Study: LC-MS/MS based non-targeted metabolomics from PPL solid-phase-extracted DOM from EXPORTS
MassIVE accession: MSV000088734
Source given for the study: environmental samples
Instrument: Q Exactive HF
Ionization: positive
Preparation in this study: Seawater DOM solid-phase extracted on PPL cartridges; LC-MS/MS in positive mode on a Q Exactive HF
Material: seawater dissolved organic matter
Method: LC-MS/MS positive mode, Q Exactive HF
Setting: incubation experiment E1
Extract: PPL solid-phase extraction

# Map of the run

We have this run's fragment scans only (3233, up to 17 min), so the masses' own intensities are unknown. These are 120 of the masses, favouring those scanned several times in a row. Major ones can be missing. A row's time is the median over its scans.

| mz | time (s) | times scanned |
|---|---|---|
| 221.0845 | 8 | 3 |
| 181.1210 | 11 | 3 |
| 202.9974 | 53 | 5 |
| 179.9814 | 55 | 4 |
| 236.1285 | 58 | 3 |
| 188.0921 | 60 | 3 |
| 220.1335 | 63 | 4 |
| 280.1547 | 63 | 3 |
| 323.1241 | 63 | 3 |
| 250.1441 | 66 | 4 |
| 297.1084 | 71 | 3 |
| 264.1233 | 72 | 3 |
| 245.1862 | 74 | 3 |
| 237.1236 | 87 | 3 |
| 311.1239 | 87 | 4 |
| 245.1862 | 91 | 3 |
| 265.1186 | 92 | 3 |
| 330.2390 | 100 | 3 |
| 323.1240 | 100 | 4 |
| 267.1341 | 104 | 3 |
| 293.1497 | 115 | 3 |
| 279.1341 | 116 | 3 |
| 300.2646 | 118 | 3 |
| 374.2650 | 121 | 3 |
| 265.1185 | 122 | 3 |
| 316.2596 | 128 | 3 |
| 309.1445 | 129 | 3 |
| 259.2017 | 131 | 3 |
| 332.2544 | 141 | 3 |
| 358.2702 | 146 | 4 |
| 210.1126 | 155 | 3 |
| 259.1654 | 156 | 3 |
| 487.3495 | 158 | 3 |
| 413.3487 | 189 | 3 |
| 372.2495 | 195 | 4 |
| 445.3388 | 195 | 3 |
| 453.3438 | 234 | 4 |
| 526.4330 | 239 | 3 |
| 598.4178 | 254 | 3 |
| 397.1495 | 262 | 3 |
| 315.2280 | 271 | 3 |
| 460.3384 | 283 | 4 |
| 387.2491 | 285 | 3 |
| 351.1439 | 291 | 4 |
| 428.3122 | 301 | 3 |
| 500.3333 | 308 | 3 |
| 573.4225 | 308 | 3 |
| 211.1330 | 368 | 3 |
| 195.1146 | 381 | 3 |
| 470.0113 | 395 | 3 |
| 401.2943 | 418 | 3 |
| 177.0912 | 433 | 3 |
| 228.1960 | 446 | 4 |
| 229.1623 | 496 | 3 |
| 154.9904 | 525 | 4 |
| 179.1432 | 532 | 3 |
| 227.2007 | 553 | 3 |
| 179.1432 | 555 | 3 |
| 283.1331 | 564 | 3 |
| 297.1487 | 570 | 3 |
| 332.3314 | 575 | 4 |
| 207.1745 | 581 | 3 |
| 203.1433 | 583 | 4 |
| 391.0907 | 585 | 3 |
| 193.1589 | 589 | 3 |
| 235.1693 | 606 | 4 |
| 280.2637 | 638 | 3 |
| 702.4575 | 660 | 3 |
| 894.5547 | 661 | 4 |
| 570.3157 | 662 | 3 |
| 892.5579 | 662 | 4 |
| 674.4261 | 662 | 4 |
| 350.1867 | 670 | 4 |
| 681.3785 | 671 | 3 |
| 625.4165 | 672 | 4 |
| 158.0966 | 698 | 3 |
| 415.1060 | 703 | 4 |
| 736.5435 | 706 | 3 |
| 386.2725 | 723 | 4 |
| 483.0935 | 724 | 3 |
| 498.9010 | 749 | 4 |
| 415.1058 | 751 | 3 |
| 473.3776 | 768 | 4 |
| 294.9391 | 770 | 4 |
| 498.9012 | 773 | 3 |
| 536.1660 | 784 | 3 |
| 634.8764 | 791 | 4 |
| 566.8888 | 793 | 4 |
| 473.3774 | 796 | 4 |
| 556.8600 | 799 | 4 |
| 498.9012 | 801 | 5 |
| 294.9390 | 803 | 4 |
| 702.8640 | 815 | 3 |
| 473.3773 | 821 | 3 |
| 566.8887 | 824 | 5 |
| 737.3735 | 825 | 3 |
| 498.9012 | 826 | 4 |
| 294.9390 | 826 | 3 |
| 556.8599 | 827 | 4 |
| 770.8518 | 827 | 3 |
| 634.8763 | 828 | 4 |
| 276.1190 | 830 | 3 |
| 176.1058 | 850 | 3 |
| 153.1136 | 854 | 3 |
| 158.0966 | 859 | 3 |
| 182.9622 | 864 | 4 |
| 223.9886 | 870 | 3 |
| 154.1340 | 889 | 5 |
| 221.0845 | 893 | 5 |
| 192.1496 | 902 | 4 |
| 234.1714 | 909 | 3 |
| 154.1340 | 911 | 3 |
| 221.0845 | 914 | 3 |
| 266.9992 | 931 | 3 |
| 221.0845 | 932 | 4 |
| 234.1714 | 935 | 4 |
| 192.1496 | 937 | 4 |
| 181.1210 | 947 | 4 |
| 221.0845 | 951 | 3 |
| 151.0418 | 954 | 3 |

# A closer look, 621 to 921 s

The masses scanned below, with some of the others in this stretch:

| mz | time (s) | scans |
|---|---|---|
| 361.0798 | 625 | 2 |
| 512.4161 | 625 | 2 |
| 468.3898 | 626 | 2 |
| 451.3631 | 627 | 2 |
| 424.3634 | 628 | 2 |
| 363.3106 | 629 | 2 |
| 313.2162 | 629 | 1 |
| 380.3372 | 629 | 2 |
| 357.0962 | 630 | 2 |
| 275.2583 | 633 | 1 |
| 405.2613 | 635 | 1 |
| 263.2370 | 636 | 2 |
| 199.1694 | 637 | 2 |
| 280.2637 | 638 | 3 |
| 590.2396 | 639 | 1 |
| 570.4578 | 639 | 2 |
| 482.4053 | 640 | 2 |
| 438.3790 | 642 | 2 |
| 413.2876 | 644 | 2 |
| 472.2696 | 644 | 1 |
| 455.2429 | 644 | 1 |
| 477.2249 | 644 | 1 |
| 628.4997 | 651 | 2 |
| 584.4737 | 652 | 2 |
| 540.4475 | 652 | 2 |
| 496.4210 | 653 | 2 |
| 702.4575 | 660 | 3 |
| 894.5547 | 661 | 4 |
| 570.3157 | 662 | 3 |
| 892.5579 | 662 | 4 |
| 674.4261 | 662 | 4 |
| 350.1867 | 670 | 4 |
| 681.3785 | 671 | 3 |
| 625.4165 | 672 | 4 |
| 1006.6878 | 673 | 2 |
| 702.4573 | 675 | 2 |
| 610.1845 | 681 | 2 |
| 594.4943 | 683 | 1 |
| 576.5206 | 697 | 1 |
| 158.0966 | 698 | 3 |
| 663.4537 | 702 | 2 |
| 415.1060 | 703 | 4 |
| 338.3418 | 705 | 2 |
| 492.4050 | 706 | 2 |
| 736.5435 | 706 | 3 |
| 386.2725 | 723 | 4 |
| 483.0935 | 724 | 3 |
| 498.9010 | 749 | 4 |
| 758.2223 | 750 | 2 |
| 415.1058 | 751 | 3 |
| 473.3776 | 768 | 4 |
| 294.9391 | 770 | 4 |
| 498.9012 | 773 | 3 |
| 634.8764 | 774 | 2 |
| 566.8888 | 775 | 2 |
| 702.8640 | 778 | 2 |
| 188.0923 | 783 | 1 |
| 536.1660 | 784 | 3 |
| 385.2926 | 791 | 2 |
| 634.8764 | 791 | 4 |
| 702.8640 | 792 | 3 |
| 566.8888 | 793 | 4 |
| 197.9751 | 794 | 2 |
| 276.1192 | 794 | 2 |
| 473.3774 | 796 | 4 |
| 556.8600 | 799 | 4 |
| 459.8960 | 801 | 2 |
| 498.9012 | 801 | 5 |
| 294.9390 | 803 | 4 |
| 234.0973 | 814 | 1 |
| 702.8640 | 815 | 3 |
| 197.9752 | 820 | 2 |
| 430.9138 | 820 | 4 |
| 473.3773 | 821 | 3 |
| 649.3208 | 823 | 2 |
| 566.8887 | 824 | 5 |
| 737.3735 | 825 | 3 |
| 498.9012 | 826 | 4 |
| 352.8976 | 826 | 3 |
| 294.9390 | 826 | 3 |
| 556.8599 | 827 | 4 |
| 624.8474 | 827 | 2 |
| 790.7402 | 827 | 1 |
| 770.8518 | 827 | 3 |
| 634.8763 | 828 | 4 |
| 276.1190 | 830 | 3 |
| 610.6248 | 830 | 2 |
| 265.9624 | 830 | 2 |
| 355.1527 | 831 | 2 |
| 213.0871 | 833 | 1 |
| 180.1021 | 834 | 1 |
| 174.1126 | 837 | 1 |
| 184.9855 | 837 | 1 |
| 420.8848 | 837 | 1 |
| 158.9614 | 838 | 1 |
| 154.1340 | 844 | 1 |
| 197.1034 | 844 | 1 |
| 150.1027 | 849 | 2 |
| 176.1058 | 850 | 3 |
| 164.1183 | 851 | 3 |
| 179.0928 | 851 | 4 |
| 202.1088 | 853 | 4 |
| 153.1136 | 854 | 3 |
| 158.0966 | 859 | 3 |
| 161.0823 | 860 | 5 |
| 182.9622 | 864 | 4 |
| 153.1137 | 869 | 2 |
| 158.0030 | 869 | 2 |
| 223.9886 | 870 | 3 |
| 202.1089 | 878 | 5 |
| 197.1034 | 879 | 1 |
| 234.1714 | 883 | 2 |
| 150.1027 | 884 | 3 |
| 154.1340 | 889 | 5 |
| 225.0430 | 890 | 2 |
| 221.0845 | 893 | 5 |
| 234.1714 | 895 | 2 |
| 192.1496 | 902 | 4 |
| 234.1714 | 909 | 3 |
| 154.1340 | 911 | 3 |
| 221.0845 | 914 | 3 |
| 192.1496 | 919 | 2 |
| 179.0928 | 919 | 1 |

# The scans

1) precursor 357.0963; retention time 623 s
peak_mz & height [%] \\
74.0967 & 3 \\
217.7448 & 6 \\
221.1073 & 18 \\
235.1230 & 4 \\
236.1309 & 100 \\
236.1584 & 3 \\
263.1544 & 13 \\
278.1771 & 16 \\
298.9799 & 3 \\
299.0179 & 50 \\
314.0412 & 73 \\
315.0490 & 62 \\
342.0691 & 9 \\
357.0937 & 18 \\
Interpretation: Tentative composition C19H22BrN2+.

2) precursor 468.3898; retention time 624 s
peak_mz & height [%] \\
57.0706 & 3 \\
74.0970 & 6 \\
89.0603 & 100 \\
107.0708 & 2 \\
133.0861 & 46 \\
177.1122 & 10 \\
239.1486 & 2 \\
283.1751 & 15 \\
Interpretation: C24H54NO7+; most likely C24H50O7 as [M+NH4]+. No structure assigned. Likely class: Organooxygen compounds.
Structure candidates for C24H50O7 [M+NH4]+, most likely first:
- 0.38 Hexaethylene glycol monododecyl ether, CCCCCCCCCCCCOCCOCCOCCOCCOCCOCCO
- 0.05 CCCCCCCCCCC(C)OCCOCCOCCOCCOCCOCCO (in silico)
- 0.57 not listed

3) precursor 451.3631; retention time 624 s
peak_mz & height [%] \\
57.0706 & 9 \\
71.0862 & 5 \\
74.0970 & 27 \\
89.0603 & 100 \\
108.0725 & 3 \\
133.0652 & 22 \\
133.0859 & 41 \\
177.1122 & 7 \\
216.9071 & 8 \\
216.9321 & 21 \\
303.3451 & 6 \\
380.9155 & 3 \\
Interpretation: Comes out with scan 2, and the two masses fit one molecule, C24H50O7, as [M+NH4]+ there and [M+H]+ here. [M+H]+ of C24H50O7; a weak lead is Hexaethylene glycol monododecyl ether, CCCCCCCCCCCCOCCOCCOCCOCCOCCOCCO or something close to it. Likely class: Organooxygen compounds.
Peak assignments:
- 57.0706 C4H9+
- 71.0862 C5H11+
- 133.0652 C9H9O+

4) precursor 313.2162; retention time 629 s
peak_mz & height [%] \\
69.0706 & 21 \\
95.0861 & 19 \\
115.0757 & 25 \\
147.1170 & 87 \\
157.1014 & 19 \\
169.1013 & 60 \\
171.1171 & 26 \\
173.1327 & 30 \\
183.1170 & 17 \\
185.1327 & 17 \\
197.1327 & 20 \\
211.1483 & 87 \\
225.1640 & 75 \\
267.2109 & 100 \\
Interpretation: Ion formula C21H29O2+; adduct and structure open.
Peak assignments:
- 69.0706 C5H9+
- 95.0861 C7H11+
- 115.0757 C6H11O2+
- 147.1170 C11H15+
- 157.1014 C12H13+
- 169.1013 C13H13+
- 171.1171 C13H15+
- 173.1327 C13H17+
- 183.1170 C14H15+
- 185.1327 C14H17+
- 197.1327 C15H17+
- 211.1483 C16H19+
- 225.1640 C17H21+ (loss of C4H8O2)
- 267.2109 C20H27+ (loss of CH2O2)

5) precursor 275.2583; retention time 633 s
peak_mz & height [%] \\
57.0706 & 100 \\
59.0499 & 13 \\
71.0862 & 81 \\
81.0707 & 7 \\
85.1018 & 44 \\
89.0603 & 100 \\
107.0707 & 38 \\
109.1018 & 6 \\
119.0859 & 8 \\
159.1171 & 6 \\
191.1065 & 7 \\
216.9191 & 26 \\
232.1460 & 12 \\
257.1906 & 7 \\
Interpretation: C16H35O3+; most likely C16H34O3 as [M+H]+. No structure assigned.
Peak assignments:
- 57.0706 C4H9+
- 59.0499 C3H7O+
- 71.0862 C5H11+
- 81.0707 C6H9+
- 85.1018 C6H13+
- 107.0707 C4H11O3+
- 109.1018 C8H13+

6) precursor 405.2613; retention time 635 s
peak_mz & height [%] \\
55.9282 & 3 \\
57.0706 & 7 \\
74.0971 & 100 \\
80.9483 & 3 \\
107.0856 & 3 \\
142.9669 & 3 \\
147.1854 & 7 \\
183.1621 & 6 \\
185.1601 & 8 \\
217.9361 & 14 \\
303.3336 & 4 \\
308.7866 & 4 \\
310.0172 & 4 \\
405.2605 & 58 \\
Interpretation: Small ions: 74.0971 C4H12N+, 57.0706 C4H9+. No confident formula. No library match.

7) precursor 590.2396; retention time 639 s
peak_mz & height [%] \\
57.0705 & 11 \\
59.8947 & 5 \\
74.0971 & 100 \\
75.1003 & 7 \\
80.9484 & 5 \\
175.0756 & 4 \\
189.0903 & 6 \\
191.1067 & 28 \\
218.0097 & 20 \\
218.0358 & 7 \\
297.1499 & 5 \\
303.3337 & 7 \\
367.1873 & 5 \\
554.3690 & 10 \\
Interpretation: Small ions: 74.0971 C4H12N+, 57.0705 C4H9+. Candidate ion formulas, none certain: C21H40N3O16+ 0.09. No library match.

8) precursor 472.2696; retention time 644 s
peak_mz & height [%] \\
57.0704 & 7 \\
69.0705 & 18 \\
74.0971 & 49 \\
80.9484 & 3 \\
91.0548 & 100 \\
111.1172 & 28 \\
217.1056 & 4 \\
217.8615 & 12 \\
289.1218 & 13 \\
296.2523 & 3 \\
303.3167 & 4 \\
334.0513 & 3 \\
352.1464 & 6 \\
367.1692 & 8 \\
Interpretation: Ion formula C27H38NO6+; adduct and structure open. Likely class: Benzene and substituted derivatives.
Peak assignments:
- 57.0704 C4H9+
- 69.0705 C5H9+
- 91.0548 C7H7+
- 111.1172 C8H15+

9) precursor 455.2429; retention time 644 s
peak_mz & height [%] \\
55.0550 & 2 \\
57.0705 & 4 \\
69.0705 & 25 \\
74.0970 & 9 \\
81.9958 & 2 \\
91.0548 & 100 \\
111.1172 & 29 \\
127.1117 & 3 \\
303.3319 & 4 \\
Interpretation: C27H35O6+; most likely C27H34O6 as [M+H]+. No structure assigned. Likely class: Benzene and substituted derivatives.
Structure candidates for C27H34O6 [M+H]+, most likely first:
- 0.46 CC(C)C(=O)OCC(C)(C)C(OC(=O)c1ccccc1C(=O)OCc1ccccc1)C(C)C
- 0.03 CCCC(=O)OCC(C)(C)C(OC(=O)c1ccccc1C(=O)OCc1ccccc1)C(C)C
- 0.51 not listed
Peak assignments:
- 57.0705 C4H9+
- 69.0705 C5H9+
- 91.0548 C7H7+
- 111.1172 C8H15+

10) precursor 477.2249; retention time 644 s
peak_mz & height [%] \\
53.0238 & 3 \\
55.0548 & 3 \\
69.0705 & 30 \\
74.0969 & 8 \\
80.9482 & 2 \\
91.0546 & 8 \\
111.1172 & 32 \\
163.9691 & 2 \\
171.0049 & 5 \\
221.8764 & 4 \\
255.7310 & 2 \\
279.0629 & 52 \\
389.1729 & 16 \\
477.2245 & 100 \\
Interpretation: Appears at about the same time as scan 9, and together they fit one molecule, C27H34O6, as [M+H]+ there and [M+Na]+ here. [M+Na]+ of C27H34O6; a weak lead is CC(C)C(=O)OCC(C)(C)C(OC(=O)c1ccccc1C(=O)OCc1ccccc1)C(C)C or something close to it. Likely class: Benzene and substituted derivatives.
Peak assignments:
- 55.0548 C4H7+
- 69.0705 C5H9+
- 91.0546 C7H7+
- 111.1172 C8H15+
- 279.0629 C15H12NaO4+
- 389.1729 C23H26NaO4+ (loss of C4H8O2)
- 477.2245 C27H34NaO6+ precursor

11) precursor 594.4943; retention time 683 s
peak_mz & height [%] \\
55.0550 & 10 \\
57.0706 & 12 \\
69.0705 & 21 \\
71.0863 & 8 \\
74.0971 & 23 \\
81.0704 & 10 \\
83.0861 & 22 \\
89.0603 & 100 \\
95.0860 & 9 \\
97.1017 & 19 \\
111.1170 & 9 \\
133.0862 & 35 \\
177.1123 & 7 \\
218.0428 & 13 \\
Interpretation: Ion formula C32H68NO8+; adduct and structure open. Likely class: Organooxygen compounds.
Peak assignments:
- 55.0550 C4H7+
- 57.0706 C4H9+
- 69.0705 C5H9+
- 71.0863 C5H11+
- 81.0704 C6H9+
- 83.0861 C6H11+
- 95.0860 C7H11+
- 97.1017 C7H13+
- 111.1170 C8H15+

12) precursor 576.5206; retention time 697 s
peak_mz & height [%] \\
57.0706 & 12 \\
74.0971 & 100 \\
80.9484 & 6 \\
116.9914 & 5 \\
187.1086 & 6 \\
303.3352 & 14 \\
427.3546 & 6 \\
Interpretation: Small ions: 74.0971 C4H12N+, 57.0706 C4H9+. Candidate ion formulas, none certain: C33H70NO6+ 0.54. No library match.

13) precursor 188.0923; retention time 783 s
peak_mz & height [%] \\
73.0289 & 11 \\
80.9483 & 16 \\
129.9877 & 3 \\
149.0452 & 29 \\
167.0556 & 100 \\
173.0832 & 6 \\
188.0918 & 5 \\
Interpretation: Reads as siloxane background ion.

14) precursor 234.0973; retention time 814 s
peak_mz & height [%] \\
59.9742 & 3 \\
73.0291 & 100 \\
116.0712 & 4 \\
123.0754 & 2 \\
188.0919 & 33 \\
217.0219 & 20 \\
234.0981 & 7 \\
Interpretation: Ion formula C9H16NO6+; adduct and structure open. Likely class: Carboxylic acids and derivatives.
Structure candidates for C9H15NO6 [M+H]+, most likely first:
- 0.42 2-[bis(2-formyloxyethyl)amino]ethyl formate, O=COCCN(CCOC=O)CCOC=O
- 0.05 3-[bis(2-formyloxyethyl)amino]propanoic acid, O=COCCN(CCOC=O)CCC(=O)O
- 0.04 3-[bis(2-carboxyethyl)amino]propanoic acid, O=C(O)CCN(CCC(=O)O)CCC(=O)O
- 0.49 not listed
Peak assignments:
- 73.0291 C3H5O2+
- 188.0919 C8H14NO4+ (loss of CH2O2)
- 234.0981 C9H16NO6+ precursor

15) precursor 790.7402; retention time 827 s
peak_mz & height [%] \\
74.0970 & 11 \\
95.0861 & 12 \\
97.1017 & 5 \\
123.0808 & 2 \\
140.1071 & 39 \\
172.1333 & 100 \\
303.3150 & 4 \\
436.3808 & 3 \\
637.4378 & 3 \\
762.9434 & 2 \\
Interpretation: Small ions: 140.1071 C8H14NO+, 97.1017 C7H13+, 95.0861 C7H11+, 74.0970 C4H12N+. No confident formula. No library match.

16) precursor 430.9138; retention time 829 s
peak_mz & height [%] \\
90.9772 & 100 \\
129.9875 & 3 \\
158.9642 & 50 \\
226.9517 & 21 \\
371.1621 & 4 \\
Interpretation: Reads as salt cluster ion.

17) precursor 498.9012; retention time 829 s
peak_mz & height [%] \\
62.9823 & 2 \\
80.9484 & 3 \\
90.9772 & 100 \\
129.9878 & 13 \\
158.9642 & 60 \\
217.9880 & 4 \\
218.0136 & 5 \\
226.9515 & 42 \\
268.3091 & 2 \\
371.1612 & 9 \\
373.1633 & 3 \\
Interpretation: Reads as salt cluster ion.

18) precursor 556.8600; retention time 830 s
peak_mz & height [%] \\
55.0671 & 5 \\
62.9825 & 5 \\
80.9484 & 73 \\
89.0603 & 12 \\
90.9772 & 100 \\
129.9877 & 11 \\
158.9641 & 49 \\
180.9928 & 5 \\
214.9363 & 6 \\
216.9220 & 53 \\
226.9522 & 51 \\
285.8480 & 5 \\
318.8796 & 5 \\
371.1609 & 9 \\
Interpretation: Reads as inorganic or metal-containing ion.

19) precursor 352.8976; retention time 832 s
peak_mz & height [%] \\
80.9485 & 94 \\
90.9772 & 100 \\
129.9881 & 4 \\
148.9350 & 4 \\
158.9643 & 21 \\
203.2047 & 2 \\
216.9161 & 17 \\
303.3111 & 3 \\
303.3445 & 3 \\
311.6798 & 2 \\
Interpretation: Reads as inorganic or metal-containing ion.

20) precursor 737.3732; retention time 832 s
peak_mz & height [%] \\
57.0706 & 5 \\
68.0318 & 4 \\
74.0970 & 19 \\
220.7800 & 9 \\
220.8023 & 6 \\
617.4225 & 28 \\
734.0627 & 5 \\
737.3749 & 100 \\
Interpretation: Small ions: 74.0970 C4H12N+, 57.0706 C4H9+. No confident formula. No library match.

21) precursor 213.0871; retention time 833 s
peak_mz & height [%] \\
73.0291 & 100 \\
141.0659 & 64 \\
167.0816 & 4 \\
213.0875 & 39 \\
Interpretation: C9H13N2O4+; most likely C9H12N2O4 as [M+H]+. No structure assigned.
Structure candidates for C9H12N2O4 [M+H]+, most likely first:
- 0.13 3-[3-(2-carboxyethyl)imidazol-3-ium-1-yl]propanoic acid, O=C([O-])CC[n+]1ccn(CCC(=O)O)c1
- 0.87 not listed
Peak assignments:
- 73.0291 C3H5O2+
- 141.0659 C6H9N2O2+ (loss of C3H4O2)
- 213.0875 C9H13N2O4+ precursor

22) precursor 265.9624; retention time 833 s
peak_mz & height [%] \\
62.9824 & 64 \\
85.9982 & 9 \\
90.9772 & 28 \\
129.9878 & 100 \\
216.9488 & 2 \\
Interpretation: Reads as inorganic or metal-containing ion.

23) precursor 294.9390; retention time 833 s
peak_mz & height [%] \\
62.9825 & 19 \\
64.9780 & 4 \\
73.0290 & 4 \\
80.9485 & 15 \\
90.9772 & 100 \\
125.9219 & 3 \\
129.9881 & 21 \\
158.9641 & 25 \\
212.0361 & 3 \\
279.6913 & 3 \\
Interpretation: Reads as salt cluster ion.

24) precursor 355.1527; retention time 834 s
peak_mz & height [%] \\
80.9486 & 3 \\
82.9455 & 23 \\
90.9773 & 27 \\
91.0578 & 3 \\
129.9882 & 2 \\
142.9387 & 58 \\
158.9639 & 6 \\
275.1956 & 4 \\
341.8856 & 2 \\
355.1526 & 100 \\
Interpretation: Reads as siloxane background ion. This scan alone may not settle the call.

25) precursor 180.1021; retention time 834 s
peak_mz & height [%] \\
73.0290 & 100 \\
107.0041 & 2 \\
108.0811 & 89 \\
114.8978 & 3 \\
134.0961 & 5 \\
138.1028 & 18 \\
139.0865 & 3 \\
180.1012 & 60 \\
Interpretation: Ion formula C10H14NO2+; adduct and structure open.
Structure candidates for C10H13NO2 [M+H]+, most likely first:
- 0.07 3-hydroxy-N-(4-methylphenyl)propanamide, Cc1ccc(NC(=O)CCO)cc1
- 0.03 5-(3-hydroxypropionyl)-2,3-dihydro-1H-pyrrolizine, O=C(CCO)c1ccc2n1CCC2
- 0.90 not listed
Peak assignments:
- 73.0290 C3H5O2+
- 108.0811 C7H10N+ (loss of C3H4O2)
- 134.0961 C9H12N+ (loss of CH2O2)
- 180.1012 C10H14NO2+ precursor

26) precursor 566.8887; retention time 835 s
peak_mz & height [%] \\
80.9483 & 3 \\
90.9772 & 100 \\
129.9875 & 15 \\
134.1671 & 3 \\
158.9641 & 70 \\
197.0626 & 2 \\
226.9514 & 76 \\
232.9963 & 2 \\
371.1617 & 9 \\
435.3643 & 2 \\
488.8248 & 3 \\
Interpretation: Reads as salt cluster ion.

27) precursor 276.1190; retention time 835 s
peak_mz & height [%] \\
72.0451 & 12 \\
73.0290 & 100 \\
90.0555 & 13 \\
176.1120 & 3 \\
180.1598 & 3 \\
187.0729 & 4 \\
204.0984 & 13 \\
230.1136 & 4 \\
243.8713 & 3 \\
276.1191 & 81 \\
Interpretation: Ion formula C10H18N3O6+; adduct and structure open.
Peak assignments:
- 72.0451 C3H6NO+
- 73.0290 C3H5O2+
- 90.0555 C3H8NO2+
- 204.0984 C7H14N3O4+ (loss of C3H4O2)
- 230.1136 C9H16N3O4+ (loss of CH2O2)
- 276.1191 C10H18N3O6+ precursor

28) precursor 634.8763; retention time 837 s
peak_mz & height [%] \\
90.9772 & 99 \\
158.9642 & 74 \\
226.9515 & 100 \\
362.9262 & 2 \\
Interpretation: Reads as salt cluster ion.

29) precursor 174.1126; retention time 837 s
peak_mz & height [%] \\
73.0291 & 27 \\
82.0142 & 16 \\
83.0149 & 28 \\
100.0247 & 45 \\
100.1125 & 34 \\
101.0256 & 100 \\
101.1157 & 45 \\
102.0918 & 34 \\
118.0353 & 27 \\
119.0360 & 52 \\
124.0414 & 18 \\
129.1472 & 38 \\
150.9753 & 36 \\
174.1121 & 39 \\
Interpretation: Tentative composition C8H16NO3+. Some main peaks are unassigned, so the spectrum may be mixed.

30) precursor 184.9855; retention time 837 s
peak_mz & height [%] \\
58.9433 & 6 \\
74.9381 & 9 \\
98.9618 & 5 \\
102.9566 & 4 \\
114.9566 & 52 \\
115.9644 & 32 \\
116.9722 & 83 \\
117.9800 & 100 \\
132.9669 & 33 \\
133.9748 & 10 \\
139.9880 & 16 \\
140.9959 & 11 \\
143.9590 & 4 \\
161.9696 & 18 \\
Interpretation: Reads as inorganic or metal-containing ion.

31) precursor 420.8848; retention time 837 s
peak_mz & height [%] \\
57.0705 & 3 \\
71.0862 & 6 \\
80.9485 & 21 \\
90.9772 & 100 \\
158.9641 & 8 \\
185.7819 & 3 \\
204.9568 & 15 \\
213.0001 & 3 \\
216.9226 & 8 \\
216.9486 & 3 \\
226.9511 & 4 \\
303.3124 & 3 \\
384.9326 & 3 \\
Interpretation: Reads as inorganic or metal-containing ion.

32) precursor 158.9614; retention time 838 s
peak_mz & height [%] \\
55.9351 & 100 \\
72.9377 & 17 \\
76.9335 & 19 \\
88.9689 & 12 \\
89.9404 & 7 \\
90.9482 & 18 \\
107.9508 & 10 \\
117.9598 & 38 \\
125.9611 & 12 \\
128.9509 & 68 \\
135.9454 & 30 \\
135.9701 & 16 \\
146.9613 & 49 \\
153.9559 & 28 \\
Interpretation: Reads as salt cluster ion.

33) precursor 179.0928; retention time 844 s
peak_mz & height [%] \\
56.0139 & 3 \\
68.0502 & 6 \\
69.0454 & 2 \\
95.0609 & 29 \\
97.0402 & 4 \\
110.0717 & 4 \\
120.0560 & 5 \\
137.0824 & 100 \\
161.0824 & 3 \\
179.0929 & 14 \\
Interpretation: Ion formula C8H11N4O+; adduct and structure open.
Peak assignments:
- 68.0502 C4H6N+
- 95.0609 C5H7N2+ (loss of C3H4N2O)
- 120.0560 C6H6N3+ (loss of C2H5NO)
- 137.0824 C6H9N4+ (loss of C2H2O)
- 179.0929 C8H11N4O+ precursor

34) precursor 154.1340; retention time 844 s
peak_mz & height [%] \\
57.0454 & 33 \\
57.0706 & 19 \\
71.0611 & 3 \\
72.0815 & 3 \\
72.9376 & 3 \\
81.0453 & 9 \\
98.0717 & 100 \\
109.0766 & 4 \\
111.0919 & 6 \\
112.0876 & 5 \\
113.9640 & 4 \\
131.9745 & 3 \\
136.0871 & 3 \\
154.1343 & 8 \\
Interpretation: C8H16N3+; most likely C8H15N3 as [M+H]+. No structure assigned.
Peak assignments:
- 57.0454 C2H5N2+ (loss of C6H11N)
- 57.0706 C4H9+ (loss of C4H7N3)
- 81.0453 C4H5N2+ (loss of C4H11N)
- 98.0717 C4H8N3+ (loss of C4H8)
- 111.0919 C6H11N2+ (loss of C2H5N)
- 112.0876 C5H10N3+ (loss of C3H6)
- 154.1343 C8H16N3+ precursor

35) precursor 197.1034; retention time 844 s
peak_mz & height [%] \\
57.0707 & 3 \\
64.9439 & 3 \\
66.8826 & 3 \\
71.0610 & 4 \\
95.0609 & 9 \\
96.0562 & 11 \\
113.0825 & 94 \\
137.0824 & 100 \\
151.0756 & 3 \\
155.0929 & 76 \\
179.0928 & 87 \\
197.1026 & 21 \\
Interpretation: C8H13N4O2+; most likely C8H12N4O2 as [M+H]+. No structure assigned.
Peak assignments:
- 95.0609 C5H7N2+
- 96.0562 C4H6N3+
- 113.0825 C4H9N4+ (loss of C4H4O2)
- 137.0824 C6H9N4+ (loss of C2H4O2)
- 155.0929 C6H11N4O+ (loss of C2H2O)
- 179.0928 C8H11N4O+ (loss of H2O)
- 197.1026 C8H13N4O2+ precursor

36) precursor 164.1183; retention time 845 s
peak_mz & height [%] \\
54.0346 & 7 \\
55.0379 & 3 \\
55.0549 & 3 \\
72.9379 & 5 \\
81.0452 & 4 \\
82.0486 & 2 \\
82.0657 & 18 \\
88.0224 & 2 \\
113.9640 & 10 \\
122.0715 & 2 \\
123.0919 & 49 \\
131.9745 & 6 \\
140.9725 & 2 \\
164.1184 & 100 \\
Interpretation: Ion formula C9H14N3+; adduct and structure open.
Peak assignments:
- 54.0346 C3H4N+
- 55.0549 C4H7+
- 81.0452 C4H5N2+ (loss of C5H9N)
- 82.0657 C5H8N+ (loss of C4H6N2)
- 122.0715 C6H8N3+ (loss of C3H6)
- 123.0919 C7H11N2+ (loss of C2H3N)
- 164.1184 C9H14N3+ precursor

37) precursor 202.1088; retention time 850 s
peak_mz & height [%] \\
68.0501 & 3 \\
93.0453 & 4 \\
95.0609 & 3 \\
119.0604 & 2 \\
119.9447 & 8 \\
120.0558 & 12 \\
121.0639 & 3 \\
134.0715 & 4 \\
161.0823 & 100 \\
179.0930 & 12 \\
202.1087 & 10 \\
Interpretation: Ion formula C10H12N5+; adduct and structure open.
Peak assignments:
- 93.0453 C5H5N2+
- 120.0558 C6H6N3+ (loss of C4H6N2)
- 161.0823 C8H9N4+ (loss of C2H3N)
- 202.1087 C10H12N5+ precursor

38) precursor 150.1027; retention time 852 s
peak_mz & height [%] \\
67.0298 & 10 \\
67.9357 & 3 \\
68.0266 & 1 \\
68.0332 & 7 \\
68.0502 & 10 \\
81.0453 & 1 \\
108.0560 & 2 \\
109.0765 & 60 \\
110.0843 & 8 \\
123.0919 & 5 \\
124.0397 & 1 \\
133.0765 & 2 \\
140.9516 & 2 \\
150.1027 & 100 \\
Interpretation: Ion formula C8H12N3+; adduct and structure open.
Peak assignments:
- 67.0298 C3H3N2+ (loss of C5H9N)
- 68.0502 C4H6N+ (loss of C4H6N2)
- 109.0765 C6H9N2+ (loss of C2H3N)
- 123.0919 C7H11N2+ (loss of HCN)
- 150.1027 C8H12N3+ precursor

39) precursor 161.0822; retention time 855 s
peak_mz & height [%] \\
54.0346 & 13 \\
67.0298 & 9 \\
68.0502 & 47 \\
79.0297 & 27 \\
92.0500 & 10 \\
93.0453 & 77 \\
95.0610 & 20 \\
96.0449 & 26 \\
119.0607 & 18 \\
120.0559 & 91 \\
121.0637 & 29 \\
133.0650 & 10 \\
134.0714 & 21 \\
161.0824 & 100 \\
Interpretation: Ion formula C8H9N4+; adduct and structure open.
Peak assignments:
- 54.0346 C3H4N+
- 67.0298 C3H3N2+ (loss of C5H6N2)
- 68.0502 C4H6N+ (loss of C4H3N3)
- 79.0297 C4H3N2+ (loss of C4H6N2)
- 92.0500 C6H6N+ (loss of C2H3N3)
- 93.0453 C5H5N2+ (loss of C3H4N2)
- 95.0610 C5H7N2+ (loss of C3H2N2)
- 119.0607 C7H7N2+ (loss of CH2N2)
- 120.0559 C6H6N3+ (loss of C2H3N)
- 121.0637 C6H7N3+•
- 134.0714 C7H8N3+ (loss of HCN)
- 161.0824 C8H9N4+ precursor

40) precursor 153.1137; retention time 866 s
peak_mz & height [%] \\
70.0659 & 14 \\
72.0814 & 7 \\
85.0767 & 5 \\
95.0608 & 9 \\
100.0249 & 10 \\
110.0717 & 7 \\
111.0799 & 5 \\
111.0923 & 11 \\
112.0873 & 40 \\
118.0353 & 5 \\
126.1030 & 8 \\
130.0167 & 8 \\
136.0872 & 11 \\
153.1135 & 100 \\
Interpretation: Ion formula C7H13N4+; adduct and structure open.
Peak assignments:
- 70.0659 C4H8N+ (loss of C3H5N3)
- 72.0814 C4H10N+ (loss of C3H3N3)
- 85.0767 C4H9N2+ (loss of C3H4N2)
- 95.0608 C5H7N2+ (loss of C2H6N2)
- 110.0717 C5H8N3+ (loss of C2H5N)
- 111.0923 C6H11N2+ (loss of CH2N2)
- 112.0873 C5H10N3+ (loss of C2H3N)
- 126.1030 C6H12N3+ (loss of HCN)
- 136.0872 C7H10N3+ (loss of NH3)
- 153.1135 C7H13N4+ precursor

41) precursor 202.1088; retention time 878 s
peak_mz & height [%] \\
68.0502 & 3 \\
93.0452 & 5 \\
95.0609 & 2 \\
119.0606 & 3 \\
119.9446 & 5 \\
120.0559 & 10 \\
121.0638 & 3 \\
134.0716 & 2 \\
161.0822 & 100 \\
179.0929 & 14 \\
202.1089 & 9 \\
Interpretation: Ion formula C10H12N5+; adduct and structure open.
Peak assignments:
- 93.0452 C5H5N2+
- 120.0559 C6H6N3+ (loss of C4H6N2)
- 161.0822 C8H9N4+ (loss of C2H3N)
- 202.1089 C10H12N5+ precursor

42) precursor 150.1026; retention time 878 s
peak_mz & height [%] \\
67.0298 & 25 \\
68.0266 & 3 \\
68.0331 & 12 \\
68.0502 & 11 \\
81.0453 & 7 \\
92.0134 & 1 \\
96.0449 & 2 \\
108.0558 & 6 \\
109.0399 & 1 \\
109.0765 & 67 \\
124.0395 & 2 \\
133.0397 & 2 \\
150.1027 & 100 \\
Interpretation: Ion formula C8H12N3+; adduct and structure open.
Peak assignments:
- 67.0298 C3H3N2+ (loss of C5H9N)
- 68.0502 C4H6N+ (loss of C4H6N2)
- 81.0453 C4H5N2+ (loss of C4H7N)
- 108.0558 C5H6N3+ (loss of C3H6)
- 109.0765 C6H9N2+ (loss of C2H3N)
- 150.1027 C8H12N3+ precursor

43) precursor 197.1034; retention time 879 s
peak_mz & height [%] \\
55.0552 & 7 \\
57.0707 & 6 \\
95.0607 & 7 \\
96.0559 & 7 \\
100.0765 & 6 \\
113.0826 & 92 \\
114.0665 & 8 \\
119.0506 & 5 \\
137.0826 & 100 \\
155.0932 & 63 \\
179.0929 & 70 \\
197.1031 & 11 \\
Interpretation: C8H13N4O2+; most likely C8H12N4O2 as [M+H]+. No structure assigned.
Peak assignments:
- 55.0552 C4H7+
- 57.0707 C4H9+
- 95.0607 C5H7N2+
- 96.0559 C4H6N3+
- 100.0765 C5H10NO+ (loss of C3H3N3O)
- 113.0826 C4H9N4+ (loss of C4H4O2)
- 114.0665 C4H8N3O+ (loss of C4H5NO)
- 137.0826 C6H9N4+ (loss of C2H4O2)
- 155.0932 C6H11N4O+ (loss of C2H2O)
- 179.0929 C8H11N4O+ (loss of H2O)
- 197.1031 C8H13N4O2+ precursor

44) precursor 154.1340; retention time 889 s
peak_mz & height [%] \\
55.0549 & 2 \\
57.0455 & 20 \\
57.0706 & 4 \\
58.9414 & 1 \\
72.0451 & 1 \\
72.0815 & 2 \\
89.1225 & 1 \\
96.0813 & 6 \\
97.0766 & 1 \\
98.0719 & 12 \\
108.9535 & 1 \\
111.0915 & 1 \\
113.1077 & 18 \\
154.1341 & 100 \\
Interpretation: Ion formula C8H16N3+; adduct and structure open.
Peak assignments:
- 55.0549 C4H7+ (loss of C4H9N3)
- 57.0455 C2H5N2+ (loss of C6H11N)
- 57.0706 C4H9+ (loss of C4H7N3)
- 72.0815 C4H10N+ (loss of C4H6N2)
- 96.0813 C6H10N+ (loss of C2H6N2)
- 98.0719 C4H8N3+ (loss of C4H8)
- 111.0915 C6H11N2+ (loss of C2H5N)
- 113.1077 C6H13N2+ (loss of C2H3N)
- 154.1341 C8H16N3+ precursor

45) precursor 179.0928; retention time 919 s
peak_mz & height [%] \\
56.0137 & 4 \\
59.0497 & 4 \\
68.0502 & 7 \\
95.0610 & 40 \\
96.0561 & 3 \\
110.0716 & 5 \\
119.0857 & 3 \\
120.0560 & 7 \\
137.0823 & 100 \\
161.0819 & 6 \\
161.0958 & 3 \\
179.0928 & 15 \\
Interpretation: Ion formula C8H11N4O+; adduct and structure open.
Peak assignments:
- 68.0502 C4H6N+
- 95.0610 C5H7N2+ (loss of C3H4N2O)
- 110.0716 C5H8N3+ (loss of C3H3NO)
- 120.0560 C6H6N3+ (loss of C2H5NO)
- 137.0823 C6H9N4+ (loss of C2H2O)
- 161.0819 C8H9N4+ (loss of H2O)
- 179.0928 C8H11N4O+ precursor

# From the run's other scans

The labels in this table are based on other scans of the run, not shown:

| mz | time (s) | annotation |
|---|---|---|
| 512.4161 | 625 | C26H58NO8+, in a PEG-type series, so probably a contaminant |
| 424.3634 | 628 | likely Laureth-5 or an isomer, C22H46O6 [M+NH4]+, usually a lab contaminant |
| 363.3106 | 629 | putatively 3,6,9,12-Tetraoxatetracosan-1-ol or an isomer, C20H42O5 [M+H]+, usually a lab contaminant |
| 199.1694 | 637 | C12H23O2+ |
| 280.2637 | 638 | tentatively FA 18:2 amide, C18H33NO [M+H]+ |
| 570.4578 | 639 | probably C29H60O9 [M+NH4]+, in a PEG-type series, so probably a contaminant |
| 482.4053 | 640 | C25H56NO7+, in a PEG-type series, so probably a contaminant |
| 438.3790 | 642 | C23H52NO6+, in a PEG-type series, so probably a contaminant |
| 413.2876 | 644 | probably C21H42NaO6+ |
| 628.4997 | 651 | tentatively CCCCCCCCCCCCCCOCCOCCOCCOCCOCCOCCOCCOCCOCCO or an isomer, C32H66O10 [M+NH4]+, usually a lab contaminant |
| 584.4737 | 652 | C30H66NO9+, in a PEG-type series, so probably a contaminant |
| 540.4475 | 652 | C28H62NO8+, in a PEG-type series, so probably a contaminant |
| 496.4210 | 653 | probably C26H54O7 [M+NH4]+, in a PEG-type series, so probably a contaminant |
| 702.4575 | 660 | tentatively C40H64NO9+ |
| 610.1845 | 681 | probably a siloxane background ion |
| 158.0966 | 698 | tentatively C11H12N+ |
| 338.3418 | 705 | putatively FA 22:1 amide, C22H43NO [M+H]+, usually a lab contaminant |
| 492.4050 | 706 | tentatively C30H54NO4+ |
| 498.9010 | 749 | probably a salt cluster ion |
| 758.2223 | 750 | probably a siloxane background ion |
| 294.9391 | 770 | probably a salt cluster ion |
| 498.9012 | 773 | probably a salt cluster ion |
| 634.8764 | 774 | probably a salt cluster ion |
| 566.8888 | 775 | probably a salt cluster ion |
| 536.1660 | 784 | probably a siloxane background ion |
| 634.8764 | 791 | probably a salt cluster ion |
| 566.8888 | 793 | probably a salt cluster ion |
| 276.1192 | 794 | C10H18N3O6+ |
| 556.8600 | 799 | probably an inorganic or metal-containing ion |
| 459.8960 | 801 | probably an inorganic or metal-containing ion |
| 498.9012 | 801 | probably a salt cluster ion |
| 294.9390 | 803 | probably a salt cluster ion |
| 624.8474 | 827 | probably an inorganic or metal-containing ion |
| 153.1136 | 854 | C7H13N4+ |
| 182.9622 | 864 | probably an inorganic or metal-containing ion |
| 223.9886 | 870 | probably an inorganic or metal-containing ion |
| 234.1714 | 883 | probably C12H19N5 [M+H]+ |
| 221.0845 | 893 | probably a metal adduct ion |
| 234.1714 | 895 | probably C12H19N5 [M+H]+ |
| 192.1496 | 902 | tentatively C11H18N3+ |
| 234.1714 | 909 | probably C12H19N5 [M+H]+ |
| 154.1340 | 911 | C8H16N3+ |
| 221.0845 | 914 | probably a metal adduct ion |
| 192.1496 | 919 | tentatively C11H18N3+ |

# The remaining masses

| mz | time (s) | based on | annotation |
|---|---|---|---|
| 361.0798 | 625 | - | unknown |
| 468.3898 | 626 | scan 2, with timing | probably [M+NH4]+ of the molecule that gives 451.3631 (tentatively Hexaethylene glycol monododecyl ether or an isomer), usually a lab contaminant |
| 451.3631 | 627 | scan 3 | tentatively Hexaethylene glycol monododecyl ether or an isomer, C24H50O7 [M+H]+, usually a lab contaminant |
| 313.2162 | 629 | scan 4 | C21H29O2+ |
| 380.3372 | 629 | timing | probably [M+NH4]+ of the molecule that gives 363.3106 (putatively 3,6,9,12-Tetraoxatetracosan-1-ol or an isomer), usually a lab contaminant |
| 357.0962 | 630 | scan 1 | tentatively C19H22BrN2+ |
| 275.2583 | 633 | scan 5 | probably C16H34O3 [M+H]+, in a PEG-type series, so probably a contaminant |
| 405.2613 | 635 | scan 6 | unknown |
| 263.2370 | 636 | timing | probably [M+H-NH3]+ of the molecule that gives 280.2637 (tentatively FA 18:2 amide) |
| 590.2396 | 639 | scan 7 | unknown |
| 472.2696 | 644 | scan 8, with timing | probably [M+NH4]+ of the molecule that gives 477.2249 (C27H34O6), usually a lab contaminant |
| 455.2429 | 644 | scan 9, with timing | probably [M+H]+ of the molecule that gives 477.2249 (C27H34O6), usually a lab contaminant |
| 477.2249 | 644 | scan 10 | tentatively CC(C)C(=O)OCC(C)(C)C(OC(=O)c1ccccc1C(=O)OCc1ccccc1)C(C)C or an isomer, C27H34O6 [M+Na]+, usually a lab contaminant |
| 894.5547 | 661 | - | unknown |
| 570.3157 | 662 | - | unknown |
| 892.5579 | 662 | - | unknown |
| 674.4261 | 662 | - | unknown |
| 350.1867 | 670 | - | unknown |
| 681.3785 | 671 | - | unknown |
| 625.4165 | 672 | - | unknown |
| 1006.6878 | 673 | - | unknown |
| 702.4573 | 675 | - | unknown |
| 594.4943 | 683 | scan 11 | C32H68NO8+ |
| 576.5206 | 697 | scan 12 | unknown |
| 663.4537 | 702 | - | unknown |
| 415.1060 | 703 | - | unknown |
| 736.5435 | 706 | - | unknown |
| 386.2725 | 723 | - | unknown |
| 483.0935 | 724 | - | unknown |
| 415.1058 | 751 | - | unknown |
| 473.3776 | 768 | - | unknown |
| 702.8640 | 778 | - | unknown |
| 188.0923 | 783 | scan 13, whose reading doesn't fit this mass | unknown |
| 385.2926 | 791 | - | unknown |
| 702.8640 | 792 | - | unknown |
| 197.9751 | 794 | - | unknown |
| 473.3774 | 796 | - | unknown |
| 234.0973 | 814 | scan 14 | C9H16NO6+ |
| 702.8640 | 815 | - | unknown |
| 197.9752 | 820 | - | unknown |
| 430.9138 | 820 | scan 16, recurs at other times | probably a salt cluster ion (perhaps background, or a peak's tail) |
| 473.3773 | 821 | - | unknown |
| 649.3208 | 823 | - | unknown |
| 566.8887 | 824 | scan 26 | probably a salt cluster ion |
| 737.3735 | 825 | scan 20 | unknown |
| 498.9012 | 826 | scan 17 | probably a salt cluster ion |
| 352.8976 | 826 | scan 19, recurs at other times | probably an inorganic or metal-containing ion (perhaps background, or a peak's tail) |
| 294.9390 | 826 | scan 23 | probably a salt cluster ion |
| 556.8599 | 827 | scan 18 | probably an inorganic or metal-containing ion |
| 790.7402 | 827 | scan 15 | unknown |
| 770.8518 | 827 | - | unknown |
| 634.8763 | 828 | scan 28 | probably a salt cluster ion |
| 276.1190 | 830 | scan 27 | C10H18N3O6+ |
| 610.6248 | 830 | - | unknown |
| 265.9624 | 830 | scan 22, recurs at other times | probably an inorganic or metal-containing ion (perhaps background, or a peak's tail) |
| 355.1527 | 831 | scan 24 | probably a siloxane background ion |
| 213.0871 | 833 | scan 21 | probably C9H12N2O4 [M+H]+ |
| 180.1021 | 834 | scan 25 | C10H14NO2+ |
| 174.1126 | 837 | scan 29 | tentatively C8H16NO3+ (the spectrum may be mixed) |
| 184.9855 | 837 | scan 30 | probably an inorganic or metal-containing ion |
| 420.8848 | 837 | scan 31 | probably an inorganic or metal-containing ion |
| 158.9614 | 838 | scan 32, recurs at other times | probably a salt cluster ion (perhaps background, or a peak's tail) |
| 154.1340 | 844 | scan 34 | probably C8H15N3 [M+H]+ |
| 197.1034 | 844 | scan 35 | probably C8H12N4O2 [M+H]+ |
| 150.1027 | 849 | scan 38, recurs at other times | C8H12N3+ (perhaps background, or a peak's tail) |
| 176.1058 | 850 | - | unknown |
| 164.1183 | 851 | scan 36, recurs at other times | C9H14N3+ (perhaps background, or a peak's tail) |
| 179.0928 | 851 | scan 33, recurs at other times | C8H11N4O+ (perhaps background, or a peak's tail) |
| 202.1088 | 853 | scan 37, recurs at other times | C10H12N5+ (perhaps background, or a peak's tail) |
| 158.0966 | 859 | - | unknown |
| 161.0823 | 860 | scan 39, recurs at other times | C8H9N4+ (perhaps background, or a peak's tail) |
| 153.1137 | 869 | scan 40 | C7H13N4+ |
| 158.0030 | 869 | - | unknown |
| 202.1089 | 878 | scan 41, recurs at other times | C10H12N5+ (perhaps background, or a peak's tail) |
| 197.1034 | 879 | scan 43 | probably C8H12N4O2 [M+H]+ |
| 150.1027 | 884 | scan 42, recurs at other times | C8H12N3+ (perhaps background, or a peak's tail) |
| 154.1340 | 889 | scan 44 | C8H16N3+ |
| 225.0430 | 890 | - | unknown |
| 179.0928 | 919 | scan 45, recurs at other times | C8H11N4O+ (perhaps background, or a peak's tail) |

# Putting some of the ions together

- At 627 s, 2 masses probably come from one molecule, tentatively Hexaethylene glycol monododecyl ether or an isomer (C24H50O7), usually a lab contaminant: 451.3631 [M+H]+ and 468.3898 [M+NH4]+.
- At 629 s, 2 masses probably come from one molecule, putatively 3,6,9,12-Tetraoxatetracosan-1-ol or an isomer (C20H42O5), usually a lab contaminant: 363.3106 [M+H]+ and 380.3372 [M+NH4]+.
- At 638 s, 2 masses probably come from one molecule, tentatively FA 18:2 amide (C18H33NO): 280.2637 [M+H]+ and 263.2370 [M+H-NH3]+.
- At 644 s, 3 masses probably come from one molecule, tentatively CC(C)C(=O)OCC(C)(C)C(OC(=O)c1ccccc1C(=O)OCc1ccccc1)C(C)C or an isomer (C27H34O6), usually a lab contaminant: 477.2249 [M+Na]+, 455.2429 [M+H]+ and 472.2696 [M+NH4]+.